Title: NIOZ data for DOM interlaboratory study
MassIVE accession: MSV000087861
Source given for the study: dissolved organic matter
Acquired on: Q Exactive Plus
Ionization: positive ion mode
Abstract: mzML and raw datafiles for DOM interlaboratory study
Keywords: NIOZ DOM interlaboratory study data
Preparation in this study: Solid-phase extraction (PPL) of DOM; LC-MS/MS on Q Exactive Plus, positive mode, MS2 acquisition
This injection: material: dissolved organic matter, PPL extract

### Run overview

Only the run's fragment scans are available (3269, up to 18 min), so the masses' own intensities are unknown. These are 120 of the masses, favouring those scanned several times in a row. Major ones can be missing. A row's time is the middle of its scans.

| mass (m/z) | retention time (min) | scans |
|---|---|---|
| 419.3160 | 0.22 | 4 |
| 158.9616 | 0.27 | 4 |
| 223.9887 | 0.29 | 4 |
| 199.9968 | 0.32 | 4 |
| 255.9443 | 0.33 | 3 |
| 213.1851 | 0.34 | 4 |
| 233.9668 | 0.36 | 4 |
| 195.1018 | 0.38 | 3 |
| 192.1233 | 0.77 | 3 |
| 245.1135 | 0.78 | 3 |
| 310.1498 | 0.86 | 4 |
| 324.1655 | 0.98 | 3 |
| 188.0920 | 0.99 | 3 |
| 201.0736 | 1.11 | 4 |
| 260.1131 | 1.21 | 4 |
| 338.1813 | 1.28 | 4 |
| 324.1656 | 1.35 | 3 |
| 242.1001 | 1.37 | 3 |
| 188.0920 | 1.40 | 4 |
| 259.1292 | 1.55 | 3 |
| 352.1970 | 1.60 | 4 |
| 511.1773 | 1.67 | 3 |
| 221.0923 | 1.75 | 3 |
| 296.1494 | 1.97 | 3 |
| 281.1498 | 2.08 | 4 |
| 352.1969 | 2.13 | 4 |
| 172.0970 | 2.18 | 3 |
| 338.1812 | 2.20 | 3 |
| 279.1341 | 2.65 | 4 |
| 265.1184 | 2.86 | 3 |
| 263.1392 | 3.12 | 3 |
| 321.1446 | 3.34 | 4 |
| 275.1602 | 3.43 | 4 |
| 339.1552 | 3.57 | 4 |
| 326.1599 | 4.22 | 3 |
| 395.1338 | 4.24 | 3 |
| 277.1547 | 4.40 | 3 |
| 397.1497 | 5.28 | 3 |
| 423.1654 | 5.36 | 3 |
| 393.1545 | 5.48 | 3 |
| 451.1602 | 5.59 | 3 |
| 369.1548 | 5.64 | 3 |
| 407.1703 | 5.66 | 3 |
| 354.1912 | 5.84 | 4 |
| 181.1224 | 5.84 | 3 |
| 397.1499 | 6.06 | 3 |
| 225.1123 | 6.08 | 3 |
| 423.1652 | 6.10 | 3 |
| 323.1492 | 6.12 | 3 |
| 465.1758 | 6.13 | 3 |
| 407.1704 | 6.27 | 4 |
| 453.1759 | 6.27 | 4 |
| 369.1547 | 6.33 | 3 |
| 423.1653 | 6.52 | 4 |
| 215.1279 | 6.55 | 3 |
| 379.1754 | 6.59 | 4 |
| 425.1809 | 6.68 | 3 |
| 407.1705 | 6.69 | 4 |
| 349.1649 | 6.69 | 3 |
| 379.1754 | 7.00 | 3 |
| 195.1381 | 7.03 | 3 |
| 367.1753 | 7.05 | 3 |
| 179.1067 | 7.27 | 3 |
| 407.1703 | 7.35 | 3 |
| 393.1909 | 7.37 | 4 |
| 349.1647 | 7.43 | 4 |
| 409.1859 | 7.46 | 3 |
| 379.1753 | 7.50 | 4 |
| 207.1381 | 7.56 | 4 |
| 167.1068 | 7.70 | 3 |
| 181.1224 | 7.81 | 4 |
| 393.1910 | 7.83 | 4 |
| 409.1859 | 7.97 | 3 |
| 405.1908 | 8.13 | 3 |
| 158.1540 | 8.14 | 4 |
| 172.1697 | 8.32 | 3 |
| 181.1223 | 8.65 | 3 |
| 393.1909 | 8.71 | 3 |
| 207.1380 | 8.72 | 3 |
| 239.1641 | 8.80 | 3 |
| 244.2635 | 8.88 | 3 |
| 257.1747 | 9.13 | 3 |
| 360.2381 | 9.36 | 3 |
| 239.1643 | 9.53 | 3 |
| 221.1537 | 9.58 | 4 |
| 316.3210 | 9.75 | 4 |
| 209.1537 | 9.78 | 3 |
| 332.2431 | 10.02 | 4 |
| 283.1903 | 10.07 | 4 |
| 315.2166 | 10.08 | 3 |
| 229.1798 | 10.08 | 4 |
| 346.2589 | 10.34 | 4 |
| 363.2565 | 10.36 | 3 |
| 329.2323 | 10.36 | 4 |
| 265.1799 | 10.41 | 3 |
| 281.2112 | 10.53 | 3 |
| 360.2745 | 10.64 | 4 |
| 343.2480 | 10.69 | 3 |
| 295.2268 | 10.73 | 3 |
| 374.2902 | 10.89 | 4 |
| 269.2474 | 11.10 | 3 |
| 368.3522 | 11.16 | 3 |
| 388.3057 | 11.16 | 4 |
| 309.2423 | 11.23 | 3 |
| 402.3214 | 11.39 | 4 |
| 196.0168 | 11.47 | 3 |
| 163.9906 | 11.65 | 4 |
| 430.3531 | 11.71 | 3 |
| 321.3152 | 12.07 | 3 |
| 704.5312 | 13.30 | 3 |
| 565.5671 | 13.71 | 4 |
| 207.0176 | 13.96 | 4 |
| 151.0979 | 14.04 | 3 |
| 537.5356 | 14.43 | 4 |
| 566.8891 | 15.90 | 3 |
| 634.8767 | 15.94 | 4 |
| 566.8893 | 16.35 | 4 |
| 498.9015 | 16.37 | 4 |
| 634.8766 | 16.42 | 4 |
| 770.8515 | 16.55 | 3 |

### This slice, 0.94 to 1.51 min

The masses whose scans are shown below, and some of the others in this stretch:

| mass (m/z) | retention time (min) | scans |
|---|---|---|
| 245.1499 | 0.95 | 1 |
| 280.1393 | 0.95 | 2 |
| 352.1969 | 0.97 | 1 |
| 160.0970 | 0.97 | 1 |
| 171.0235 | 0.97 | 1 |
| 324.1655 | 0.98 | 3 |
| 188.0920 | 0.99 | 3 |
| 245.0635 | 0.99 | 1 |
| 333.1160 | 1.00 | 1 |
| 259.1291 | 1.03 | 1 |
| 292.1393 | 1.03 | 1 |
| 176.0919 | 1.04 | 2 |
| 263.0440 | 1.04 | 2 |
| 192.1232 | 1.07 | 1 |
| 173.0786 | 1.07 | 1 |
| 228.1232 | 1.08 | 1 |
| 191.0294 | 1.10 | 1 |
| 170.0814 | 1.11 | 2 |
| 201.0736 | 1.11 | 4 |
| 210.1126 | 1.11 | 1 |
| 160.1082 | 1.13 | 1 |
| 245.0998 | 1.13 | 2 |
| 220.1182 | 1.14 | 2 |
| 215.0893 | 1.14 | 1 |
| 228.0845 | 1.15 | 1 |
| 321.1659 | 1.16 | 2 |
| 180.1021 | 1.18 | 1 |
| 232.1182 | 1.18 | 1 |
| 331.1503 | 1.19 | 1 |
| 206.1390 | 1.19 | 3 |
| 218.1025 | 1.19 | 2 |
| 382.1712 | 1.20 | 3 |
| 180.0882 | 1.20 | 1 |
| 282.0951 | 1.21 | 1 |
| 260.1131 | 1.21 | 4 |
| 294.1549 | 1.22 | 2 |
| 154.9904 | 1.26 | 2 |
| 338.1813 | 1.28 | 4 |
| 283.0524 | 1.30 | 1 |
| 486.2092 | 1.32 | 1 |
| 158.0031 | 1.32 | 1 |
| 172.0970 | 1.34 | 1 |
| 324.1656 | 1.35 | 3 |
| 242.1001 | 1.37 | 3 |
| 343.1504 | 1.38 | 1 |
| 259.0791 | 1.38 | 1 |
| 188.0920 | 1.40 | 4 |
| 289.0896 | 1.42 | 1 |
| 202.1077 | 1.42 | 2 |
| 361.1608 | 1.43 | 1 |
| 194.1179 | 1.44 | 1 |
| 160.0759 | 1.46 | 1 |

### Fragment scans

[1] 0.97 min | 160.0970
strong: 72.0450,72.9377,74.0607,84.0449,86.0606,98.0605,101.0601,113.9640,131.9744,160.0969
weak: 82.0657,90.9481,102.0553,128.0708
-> Ion formula C7H14NO3+; adduct and structure open.

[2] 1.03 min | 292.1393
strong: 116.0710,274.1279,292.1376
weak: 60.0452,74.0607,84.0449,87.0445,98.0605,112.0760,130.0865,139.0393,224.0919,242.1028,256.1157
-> Losses from the precursor: C6H10O5 to 130.0865, C6H12O6 to 112.0760. Fragments with one fitting formula: 130.0865 C6H12NO2+, 116.0710 C5H10NO2+, 112.0760 C6H10NO+, 98.0605 C5H8NO+, 87.0445 C4H7O2+, 84.0449 C4H6NO+, 74.0607 C3H8NO+.

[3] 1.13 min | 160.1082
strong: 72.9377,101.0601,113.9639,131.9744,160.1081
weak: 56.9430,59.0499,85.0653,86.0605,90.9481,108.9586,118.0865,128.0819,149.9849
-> Likely formula C6H13N3O2 ([M+H]+, ion C6H14N3O2+). Some main peaks are unassigned, so the spectrum may be mixed.

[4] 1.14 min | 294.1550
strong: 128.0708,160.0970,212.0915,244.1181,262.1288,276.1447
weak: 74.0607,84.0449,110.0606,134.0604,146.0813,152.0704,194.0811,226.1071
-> Likely formula C12H23NO7 ([M+H]+, ion C12H24NO7+). Estimated probability 0.96.
Peak assignments: 74.0607 = C3H8NO+; 84.0449 = C4H6NO+; 110.0606 = C6H8NO+; 128.0708 = C6H10NO2+ (loss of C6H14O5); 134.0604 = C8H8NO+; 146.0813 = C6H12NO3+ (loss of C6H12O4); 152.0704 = C8H10NO2+; 160.0970 = C7H14NO3+ (loss of C5H10O4); 194.0811 = C10H12NO3+; 212.0915 = C10H14NO4+; 244.1181 = C11H18NO5+; 262.1288 = C11H20NO6+ (loss of CH4O); 276.1447 = C12H22NO6+ (loss of H2O)

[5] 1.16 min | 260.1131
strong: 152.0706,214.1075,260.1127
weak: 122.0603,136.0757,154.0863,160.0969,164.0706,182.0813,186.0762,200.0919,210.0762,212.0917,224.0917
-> Likely formula C11H17NO6 ([M+H]+, ion C11H18NO6+). Estimated probability 0.97. Class: Carboxylic acids and derivatives.
Peak assignments: 122.0603 = C7H8NO+ (loss of C4H10O5); 136.0757 = C8H10NO+ (loss of C3H8O5); 152.0706 = C8H10NO2+ (loss of C3H8O4); 154.0863 = C8H12NO2+ (loss of C3H6O4); 160.0969 = C7H14NO3+ (loss of C4H4O3); 164.0706 = C9H10NO2+; 182.0813 = C9H12NO3+ (loss of C2H6O3); 186.0762 = C8H12NO4+ (loss of C3H6O2); 200.0919 = C9H14NO4+ (loss of C2H4O2); 210.0762 = C10H12NO4+; 212.0917 = C10H14NO4+ (loss of CH4O2); 214.1075 = C10H16NO4+ (loss of CH2O2); 224.0917 = C11H14NO4+ (loss of 2 H2O); 260.1127 = C11H18NO6+ precursor

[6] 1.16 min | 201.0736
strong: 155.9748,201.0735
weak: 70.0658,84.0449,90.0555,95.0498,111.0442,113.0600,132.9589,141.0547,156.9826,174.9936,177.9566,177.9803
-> Fragments with one fitting formula: 90.0555 C3H8NO2+, 84.0449 C4H6NO+, 70.0658 C4H8N+.

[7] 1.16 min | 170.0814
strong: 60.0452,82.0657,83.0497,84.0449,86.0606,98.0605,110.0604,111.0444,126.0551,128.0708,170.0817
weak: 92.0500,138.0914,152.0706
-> Ion formula C8H12NO3+; adduct and structure open. Estimated probability 1.00.
Peak assignments: 60.0452 = C2H6NO+ (loss of C6H6O2); 82.0657 = C5H8N+ (loss of C3H4O3); 83.0497 = C5H7O+ (loss of C3H5NO2); 84.0449 = C4H6NO+ (loss of C4H6O2); 86.0606 = C4H8NO+ (loss of C4H4O2); 92.0500 = C6H6N+ (loss of C2H6O3); 98.0605 = C5H8NO+ (loss of C3H4O2); 110.0604 = C6H8NO+ (loss of C2H4O2); 111.0444 = C6H7O2+ (loss of C2H5NO); 126.0551 = C6H8NO2+ (loss of C2H4O); 128.0708 = C6H10NO2+ (loss of C2H2O); 152.0706 = C8H10NO2+ (loss of H2O); 170.0817 = C8H12NO3+ precursor

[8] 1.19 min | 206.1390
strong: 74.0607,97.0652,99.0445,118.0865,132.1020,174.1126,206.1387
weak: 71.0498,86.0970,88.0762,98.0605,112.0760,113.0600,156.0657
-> Ion formula C9H20NO4+; adduct and structure open. Estimated probability 1.00.
Peak assignments: 71.0498 = C4H7O+ (loss of C5H13NO3); 74.0607 = C3H8NO+ (loss of C6H12O3); 86.0970 = C5H12N+ (loss of C4H8O4); 88.0762 = C4H10NO+ (loss of C5H10O3); 97.0652 = C6H9O+; 98.0605 = C5H8NO+; 99.0445 = C5H7O2+; 112.0760 = C6H10NO+; 113.0600 = C6H9O2+; 118.0865 = C5H12NO2+ (loss of C4H8O2); 132.1020 = C6H14NO2+ (loss of C3H6O2); 174.1126 = C8H16NO3+ (loss of CH4O); 206.1387 = C9H20NO4+ precursor

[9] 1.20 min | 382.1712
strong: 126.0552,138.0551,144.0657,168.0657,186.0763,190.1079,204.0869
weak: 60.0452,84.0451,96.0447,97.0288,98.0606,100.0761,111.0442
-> Likely formula C15H27NO10 ([M+H]+, ion C15H28NO10+). Estimated probability 0.98.
Peak assignments: 60.0452 = C2H6NO+; 84.0451 = C4H6NO+; 96.0447 = C5H6NO+; 97.0288 = C5H5O2+; 98.0606 = C5H8NO+; 100.0761 = C5H10NO+; 111.0442 = C6H7O2+; 126.0552 = C6H8NO2+; 138.0551 = C7H8NO2+; 144.0657 = C6H10NO3+; 168.0657 = C8H10NO3+; 186.0763 = C8H12NO4+ (loss of C7H16O6); 190.1079 = C8H16NO4+ (loss of C7H12O6); 204.0869 = C8H14NO5+ (loss of C7H14O5)

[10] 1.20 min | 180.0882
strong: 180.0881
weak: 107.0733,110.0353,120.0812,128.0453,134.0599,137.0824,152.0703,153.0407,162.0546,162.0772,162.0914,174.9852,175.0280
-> Ion formula C7H10N5O+; adduct and structure open. This scan alone may not settle the call.

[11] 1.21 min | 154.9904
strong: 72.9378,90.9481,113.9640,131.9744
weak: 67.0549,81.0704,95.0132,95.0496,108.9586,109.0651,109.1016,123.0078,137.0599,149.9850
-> Reads as inorganic or metal-containing ion. Estimated probability 0.80.

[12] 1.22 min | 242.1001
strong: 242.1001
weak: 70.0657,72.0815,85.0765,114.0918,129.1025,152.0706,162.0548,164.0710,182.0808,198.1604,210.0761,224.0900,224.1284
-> Likely formula C9H17NO5 ([M+Na]+, ion C9H17NNaO5+). Estimated probability 0.93. Class: Organooxygen compounds. This ion alone may not settle the call.
Peak assignments: 70.0657 = C4H8N+ (loss of C5H9NaO5); 72.0815 = C4H10N+ (loss of C5H7NaO5); 114.0918 = C6H12NO+ (loss of C3H5NaO4); 152.0706 = C8H10NO2+; 164.0710 = C9H10NO2+; 182.0808 = C9H12NO3+; 224.0900 = C9H15NNaO4+ (loss of H2O); 242.1001 = C9H17NNaO5+ precursor

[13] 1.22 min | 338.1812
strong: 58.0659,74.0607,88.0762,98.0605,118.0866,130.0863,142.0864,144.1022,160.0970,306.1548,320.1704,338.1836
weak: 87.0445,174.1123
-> Likely formula C14H27NO8 ([M+H]+, ion C14H28NO8+). Estimated probability 0.95. Class: Organooxygen compounds.
Peak assignments: 58.0659 = C3H8N+; 74.0607 = C3H8NO+; 87.0445 = C4H7O2+; 88.0762 = C4H10NO+; 98.0605 = C5H8NO+; 118.0866 = C5H12NO2+; 130.0863 = C6H12NO2+; 142.0864 = C7H12NO2+ (loss of C7H16O6); 144.1022 = C7H14NO2+ (loss of C7H14O6); 160.0970 = C7H14NO3+ (loss of C7H14O5); 174.1123 = C8H16NO3+ (loss of C6H12O5); 306.1548 = C13H24NO7+ (loss of CH4O); 320.1704 = C14H26NO7+ (loss of H2O); 338.1836 = C14H28NO8+ precursor

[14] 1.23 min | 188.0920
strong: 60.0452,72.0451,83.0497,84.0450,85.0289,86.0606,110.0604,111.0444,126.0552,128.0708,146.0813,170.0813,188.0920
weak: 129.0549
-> Ion formula C8H14NO4+; adduct and structure open. Estimated probability 1.00. Class: Organooxygen compounds. May be an in-source fragment.
Peak assignments: 60.0452 = C2H6NO+ (loss of C6H8O3); 72.0451 = C3H6NO+ (loss of C5H8O3); 83.0497 = C5H7O+ (loss of C3H7NO3); 84.0450 = C4H6NO+ (loss of C4H8O3); 85.0289 = C4H5O2+ (loss of C4H9NO2); 86.0606 = C4H8NO+ (loss of C4H6O3); 110.0604 = C6H8NO+ (loss of C2H6O3); 111.0444 = C6H7O2+ (loss of C2H7NO2); 126.0552 = C6H8NO2+ (loss of C2H6O2); 128.0708 = C6H10NO2+ (loss of C2H4O2); 129.0549 = C6H9O3+ (loss of C2H5NO); 146.0813 = C6H12NO3+ (loss of C2H2O); 170.0813 = C8H12NO3+ (loss of H2O); 188.0920 = C8H14NO4+ precursor

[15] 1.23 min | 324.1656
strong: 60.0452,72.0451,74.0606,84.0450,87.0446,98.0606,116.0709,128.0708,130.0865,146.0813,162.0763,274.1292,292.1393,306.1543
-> Ion formula C13H26NO8+; adduct and structure open. Estimated probability 0.99.
Peak assignments: 60.0452 = C2H6NO+; 72.0451 = C3H6NO+; 74.0606 = C3H8NO+; 84.0450 = C4H6NO+; 87.0446 = C4H7O2+; 98.0606 = C5H8NO+; 116.0709 = C5H10NO2+; 128.0708 = C6H10NO2+ (loss of C7H16O6); 130.0865 = C6H12NO2+ (loss of C7H14O6); 146.0813 = C6H12NO3+ (loss of C7H14O5); 162.0763 = C6H12NO4+ (loss of C7H14O4); 274.1292 = C12H20NO6+; 292.1393 = C12H22NO7+ (loss of CH4O)

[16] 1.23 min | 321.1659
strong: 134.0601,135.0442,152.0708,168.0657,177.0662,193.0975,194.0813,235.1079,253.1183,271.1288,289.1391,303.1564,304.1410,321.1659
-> Likely formula C13H24N2O7 ([M+H]+, ion C13H25N2O7+). Estimated probability 0.89.
Peak assignments: 134.0601 = C8H8NO+; 135.0442 = C8H7O2+; 152.0708 = C8H10NO2+; 168.0657 = C8H10NO3+; 193.0975 = C10H13N2O2+; 194.0813 = C10H12NO3+; 235.1079 = C12H15N2O3+; 253.1183 = C12H17N2O4+; 271.1288 = C12H19N2O5+; 303.1564 = C13H23N2O6+ (loss of H2O); 304.1410 = C13H22NO7+ (loss of NH3); 321.1659 = C13H25N2O7+ precursor

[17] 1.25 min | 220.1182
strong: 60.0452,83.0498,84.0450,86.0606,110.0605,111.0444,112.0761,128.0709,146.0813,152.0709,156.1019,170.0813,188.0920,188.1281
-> Likely formula C9H17NO5 ([M+H]+, ion C9H18NO5+). Estimated probability 0.96. Class: Organooxygen compounds.
Peak assignments: 60.0452 = C2H6NO+ (loss of C7H12O4); 83.0498 = C5H7O+ (loss of C4H11NO4); 84.0450 = C4H6NO+ (loss of C5H12O4); 86.0606 = C4H8NO+ (loss of C5H10O4); 110.0605 = C6H8NO+; 111.0444 = C6H7O2+; 112.0761 = C6H10NO+ (loss of C3H8O4); 128.0709 = C6H10NO2+ (loss of C3H8O3); 146.0813 = C6H12NO3+ (loss of C3H6O2); 152.0709 = C8H10NO2+; 156.1019 = C8H14NO2+ (loss of CH2O2 + H2O); 170.0813 = C8H12NO3+; 188.0920 = C8H14NO4+ (loss of CH4O)

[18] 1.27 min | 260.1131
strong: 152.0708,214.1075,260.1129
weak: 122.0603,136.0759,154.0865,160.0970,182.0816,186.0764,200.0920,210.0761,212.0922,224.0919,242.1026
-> Likely formula C11H17NO6 ([M+H]+, ion C11H18NO6+). Estimated probability 0.97. Class: Carboxylic acids and derivatives.
Peak assignments: 122.0603 = C7H8NO+ (loss of C4H10O5); 136.0759 = C8H10NO+ (loss of C3H8O5); 152.0708 = C8H10NO2+ (loss of C3H8O4); 154.0865 = C8H12NO2+ (loss of C3H6O4); 160.0970 = C7H14NO3+ (loss of C4H4O3); 182.0816 = C9H12NO3+ (loss of C2H6O3); 186.0764 = C8H12NO4+ (loss of C3H6O2); 200.0920 = C9H14NO4+ (loss of C2H4O2); 210.0761 = C10H12NO4+; 212.0922 = C10H14NO4+ (loss of CH4O2); 214.1075 = C10H16NO4+ (loss of CH2O2); 224.0919 = C11H14NO4+ (loss of 2 H2O); 242.1026 = C11H16NO5+ (loss of H2O); 260.1129 = C11H18NO6+ precursor

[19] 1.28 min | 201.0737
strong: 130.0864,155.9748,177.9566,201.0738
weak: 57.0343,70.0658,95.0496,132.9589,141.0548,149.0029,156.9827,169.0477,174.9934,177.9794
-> Losses from the precursor: CH4O to 169.0477. Fragments with one fitting formula: 70.0658 C4H8N+.

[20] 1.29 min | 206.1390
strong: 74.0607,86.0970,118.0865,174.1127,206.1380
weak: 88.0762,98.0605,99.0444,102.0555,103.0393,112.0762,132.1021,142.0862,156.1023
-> Ion formula C9H20NO4+; adduct and structure open. Estimated probability 0.99.
Peak assignments: 74.0607 = C3H8NO+ (loss of C6H12O3); 86.0970 = C5H12N+ (loss of C4H8O4); 88.0762 = C4H10NO+ (loss of C5H10O3); 98.0605 = C5H8NO+; 99.0444 = C5H7O2+; 102.0555 = C4H8NO2+ (loss of C5H12O2); 103.0393 = C4H7O3+ (loss of C5H13NO); 112.0762 = C6H10NO+; 118.0865 = C5H12NO2+ (loss of C4H8O2); 132.1021 = C6H14NO2+ (loss of C3H6O2); 142.0862 = C7H12NO2+; 156.1023 = C8H14NO2+; 174.1127 = C8H16NO3+ (loss of CH4O); 206.1380 = C9H20NO4+ precursor

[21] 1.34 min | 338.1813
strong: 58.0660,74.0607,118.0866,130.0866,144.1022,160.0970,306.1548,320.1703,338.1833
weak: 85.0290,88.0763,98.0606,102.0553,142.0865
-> Ion formula C14H28NO8+; adduct and structure open. Estimated probability 1.00.
Peak assignments: 58.0660 = C3H8N+; 74.0607 = C3H8NO+; 85.0290 = C4H5O2+; 88.0763 = C4H10NO+; 98.0606 = C5H8NO+; 102.0553 = C4H8NO2+; 118.0866 = C5H12NO2+; 130.0866 = C6H12NO2+; 142.0865 = C7H12NO2+ (loss of C7H16O6); 144.1022 = C7H14NO2+ (loss of C7H14O6); 160.0970 = C7H14NO3+ (loss of C7H14O5); 306.1548 = C13H24NO7+ (loss of CH4O); 338.1833 = C14H28NO8+ precursor

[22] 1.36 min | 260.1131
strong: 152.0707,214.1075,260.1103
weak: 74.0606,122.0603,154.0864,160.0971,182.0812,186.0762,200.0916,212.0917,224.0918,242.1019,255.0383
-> Losses from the precursor: 2 H2O to 224.0918, CH2O2 to 214.1075, C2H4O2 to 200.0916. Fragments with one fitting formula: 160.0971 C7H14NO3+, 154.0864 C8H12NO2+, 152.0707 C8H10NO2+, 122.0603 C7H8NO+, 74.0606 C3H8NO+.

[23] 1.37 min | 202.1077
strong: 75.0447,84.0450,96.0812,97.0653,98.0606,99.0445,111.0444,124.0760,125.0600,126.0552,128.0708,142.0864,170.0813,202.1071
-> Ion formula C9H16NO4+; adduct and structure open. Estimated probability 1.00.
Peak assignments: 75.0447 = C3H7O2+ (loss of C6H9NO2); 84.0450 = C4H6NO+ (loss of C5H10O3); 96.0812 = C6H10N+ (loss of C3H6O4); 97.0653 = C6H9O+ (loss of C3H7NO3); 98.0606 = C5H8NO+ (loss of C4H8O3); 99.0445 = C5H7O2+ (loss of C4H9NO2); 111.0444 = C6H7O2+ (loss of C3H9NO2); 124.0760 = C7H10NO+ (loss of C2H6O3); 125.0600 = C7H9O2+ (loss of C2H7NO2); 126.0552 = C6H8NO2+ (loss of C3H8O2); 128.0708 = C6H10NO2+ (loss of C3H6O2); 142.0864 = C7H12NO2+ (loss of C2H4O2); 170.0813 = C8H12NO3+ (loss of CH4O); 202.1071 = C9H16NO4+ precursor

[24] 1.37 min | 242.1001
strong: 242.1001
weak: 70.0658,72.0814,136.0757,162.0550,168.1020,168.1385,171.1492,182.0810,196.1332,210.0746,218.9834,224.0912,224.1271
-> Ion formula probably C9H17NNaO5+. Estimated probability 0.65.
Peak assignments: 70.0658 = C4H8N+ (loss of C5H9NaO5); 72.0814 = C4H10N+ (loss of C5H7NaO5); 136.0757 = C8H10NO+; 168.1020 = C9H14NO2+; 182.0810 = C9H12NO3+; 210.0746 = C8H13NNaO4+ (loss of CH4O); 242.1001 = C9H17NNaO5+ precursor

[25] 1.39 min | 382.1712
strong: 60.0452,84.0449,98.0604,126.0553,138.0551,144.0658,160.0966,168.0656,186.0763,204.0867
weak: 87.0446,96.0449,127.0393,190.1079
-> Tentatively alpha-Fucp-(1->3)-GlcpNAcOMe, COC1OC(CO)C(O)C(OC2OC(C)C(O)C(O)C2O)C1NC(C)=O or a related isomer (C15H27NO10, [M+H]+). Estimated probability 0.51. Class: Organooxygen compounds.
Peak assignments: 60.0452 = C2H6NO+; 84.0449 = C4H6NO+; 87.0446 = C4H7O2+; 96.0449 = C5H6NO+; 98.0604 = C5H8NO+; 126.0553 = C6H8NO2+; 127.0393 = C6H7O3+; 138.0551 = C7H8NO2+; 144.0658 = C6H10NO3+; 160.0966 = C7H14NO3+; 168.0656 = C8H10NO3+; 186.0763 = C8H12NO4+ (loss of C7H16O6); 190.1079 = C8H16NO4+ (loss of C7H12O6); 204.0867 = C8H14NO5+ (loss of C7H14O5)

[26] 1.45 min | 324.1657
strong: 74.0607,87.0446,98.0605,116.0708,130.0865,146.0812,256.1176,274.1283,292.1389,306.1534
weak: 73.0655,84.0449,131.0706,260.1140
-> Likely formula C13H25NO8 ([M+H]+, ion C13H26NO8+). Estimated probability 0.97. Class: Organooxygen compounds.
Peak assignments: 73.0655 = C4H9O+; 74.0607 = C3H8NO+; 84.0449 = C4H6NO+; 87.0446 = C4H7O2+; 98.0605 = C5H8NO+; 116.0708 = C5H10NO2+; 130.0865 = C6H12NO2+ (loss of C7H14O6); 131.0706 = C6H11O3+ (loss of C7H15NO5); 146.0812 = C6H12NO3+ (loss of C7H14O5); 260.1140 = C11H18NO6+

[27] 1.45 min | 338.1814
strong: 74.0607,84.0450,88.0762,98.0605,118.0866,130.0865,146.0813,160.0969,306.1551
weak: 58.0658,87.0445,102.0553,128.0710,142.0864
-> Ion formula C14H28NO8+; adduct and structure open. Estimated probability 1.00. Class: Organooxygen compounds.
Peak assignments: 58.0658 = C3H8N+; 74.0607 = C3H8NO+; 84.0450 = C4H6NO+; 87.0445 = C4H7O2+; 88.0762 = C4H10NO+; 98.0605 = C5H8NO+; 102.0553 = C4H8NO2+; 118.0866 = C5H12NO2+; 128.0710 = C6H10NO2+; 130.0865 = C6H12NO2+; 142.0864 = C7H12NO2+ (loss of C7H16O6); 146.0813 = C6H12NO3+ (loss of C8H16O5); 160.0969 = C7H14NO3+ (loss of C7H14O5); 306.1551 = C13H24NO7+ (loss of CH4O)

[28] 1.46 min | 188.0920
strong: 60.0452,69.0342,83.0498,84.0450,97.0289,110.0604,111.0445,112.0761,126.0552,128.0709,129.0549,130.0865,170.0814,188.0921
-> Ion formula C8H14NO4+; adduct and structure open. Estimated probability 1.00. Class: Organooxygen compounds.
Peak assignments: 60.0452 = C2H6NO+ (loss of C6H8O3); 69.0342 = C4H5O+ (loss of C4H9NO3); 83.0498 = C5H7O+ (loss of C3H7NO3); 84.0450 = C4H6NO+ (loss of C4H8O3); 97.0289 = C5H5O2+ (loss of C3H9NO2); 110.0604 = C6H8NO+ (loss of C2H6O3); 111.0445 = C6H7O2+ (loss of C2H7NO2); 112.0761 = C6H10NO+ (loss of C2H4O3); 126.0552 = C6H8NO2+ (loss of C2H6O2); 128.0709 = C6H10NO2+ (loss of C2H4O2); 129.0549 = C6H9O3+ (loss of C2H5NO); 130.0865 = C6H12NO2+ (loss of C2H2O2); 170.0814 = C8H12NO3+ (loss of H2O); 188.0921 = C8H14NO4+ precursor

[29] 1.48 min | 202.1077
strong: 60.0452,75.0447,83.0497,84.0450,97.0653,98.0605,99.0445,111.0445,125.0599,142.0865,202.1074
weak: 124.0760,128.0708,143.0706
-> Ion formula C9H16NO4+; adduct and structure open. Estimated probability 1.00.
Peak assignments: 60.0452 = C2H6NO+ (loss of C7H10O3); 75.0447 = C3H7O2+ (loss of C6H9NO2); 83.0497 = C5H7O+ (loss of C4H9NO3); 84.0450 = C4H6NO+ (loss of C5H10O3); 97.0653 = C6H9O+ (loss of C3H7NO3); 98.0605 = C5H8NO+ (loss of C4H8O3); 99.0445 = C5H7O2+ (loss of C4H9NO2); 111.0445 = C6H7O2+ (loss of C3H9NO2); 124.0760 = C7H10NO+ (loss of C2H6O3); 125.0599 = C7H9O2+ (loss of C2H7NO2); 128.0708 = C6H10NO2+ (loss of C3H6O2); 142.0865 = C7H12NO2+ (loss of C2H4O2); 143.0706 = C7H11O3+ (loss of C2H5NO); 202.1074 = C9H16NO4+ precursor

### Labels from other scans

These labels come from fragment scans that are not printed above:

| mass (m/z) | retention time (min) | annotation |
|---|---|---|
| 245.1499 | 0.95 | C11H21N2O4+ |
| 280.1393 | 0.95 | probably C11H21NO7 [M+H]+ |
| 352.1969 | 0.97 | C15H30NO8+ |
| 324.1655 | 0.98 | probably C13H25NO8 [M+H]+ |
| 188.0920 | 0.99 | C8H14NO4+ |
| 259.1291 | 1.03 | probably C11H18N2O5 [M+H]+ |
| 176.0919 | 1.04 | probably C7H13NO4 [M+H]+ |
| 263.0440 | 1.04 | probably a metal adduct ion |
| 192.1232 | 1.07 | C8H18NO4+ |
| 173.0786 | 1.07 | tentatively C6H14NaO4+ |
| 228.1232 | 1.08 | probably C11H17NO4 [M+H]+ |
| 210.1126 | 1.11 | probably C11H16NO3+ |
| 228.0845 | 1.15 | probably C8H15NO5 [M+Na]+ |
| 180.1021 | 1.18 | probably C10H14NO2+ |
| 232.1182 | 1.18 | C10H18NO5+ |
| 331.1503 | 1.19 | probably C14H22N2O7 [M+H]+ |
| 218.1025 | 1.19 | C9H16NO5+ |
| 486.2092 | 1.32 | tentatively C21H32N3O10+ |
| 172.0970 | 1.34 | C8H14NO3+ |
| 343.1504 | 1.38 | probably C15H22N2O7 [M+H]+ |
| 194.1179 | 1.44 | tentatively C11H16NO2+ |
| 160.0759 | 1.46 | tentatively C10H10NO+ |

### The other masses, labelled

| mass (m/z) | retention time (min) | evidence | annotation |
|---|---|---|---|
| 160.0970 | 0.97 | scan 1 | probably C7H14NO3+ |
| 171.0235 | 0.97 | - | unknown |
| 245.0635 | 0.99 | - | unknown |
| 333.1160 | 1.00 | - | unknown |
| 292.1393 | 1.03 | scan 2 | unknown |
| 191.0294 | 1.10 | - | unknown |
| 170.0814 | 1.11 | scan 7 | C8H12NO3+ |
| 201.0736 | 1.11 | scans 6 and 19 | unknown |
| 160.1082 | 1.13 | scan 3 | probably C6H13N3O2 [M+H]+ (the spectrum may be mixed) |
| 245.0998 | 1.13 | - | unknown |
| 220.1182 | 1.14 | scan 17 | probably C9H17NO5 [M+H]+ |
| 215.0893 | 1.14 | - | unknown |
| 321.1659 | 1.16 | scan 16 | probably C13H24N2O7 [M+H]+ |
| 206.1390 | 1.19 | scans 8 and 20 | C9H20NO4+ |
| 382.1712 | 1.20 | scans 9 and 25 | tentatively alpha-Fucp-(1->3)-GlcpNAcOMe or an isomer, C15H27NO10 [M+H]+ |
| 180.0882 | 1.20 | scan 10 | probably C7H10N5O+ |
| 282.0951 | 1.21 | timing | probably [M+Na]+ of the molecule that gives 260.1131 (C11H17NO6) |
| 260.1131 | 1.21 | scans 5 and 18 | probably C11H17NO6 [M+H]+ |
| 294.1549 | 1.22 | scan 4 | probably C12H23NO7 [M+H]+ |
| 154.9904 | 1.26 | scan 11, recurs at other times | probably an inorganic or metal-containing ion (perhaps background, or a peak's tail) |
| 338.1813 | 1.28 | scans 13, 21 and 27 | probably C14H27NO8 [M+H]+ |
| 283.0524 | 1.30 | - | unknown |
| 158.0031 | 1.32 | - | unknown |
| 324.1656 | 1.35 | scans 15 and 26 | probably C13H25NO8 [M+H]+ |
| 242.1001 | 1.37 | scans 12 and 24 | probably C9H17NO5 [M+Na]+ |
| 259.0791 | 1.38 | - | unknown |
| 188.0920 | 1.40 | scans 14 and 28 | C8H14NO4+ |
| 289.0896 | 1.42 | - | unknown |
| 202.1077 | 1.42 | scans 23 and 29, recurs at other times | C9H16NO4+ (perhaps background, or a peak's tail) |
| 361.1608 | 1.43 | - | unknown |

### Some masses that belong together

- At 1.21 min, 2 masses probably come from one molecule, C11H17NO6: 260.1131 [M+H]+ and 282.0951 [M+Na]+.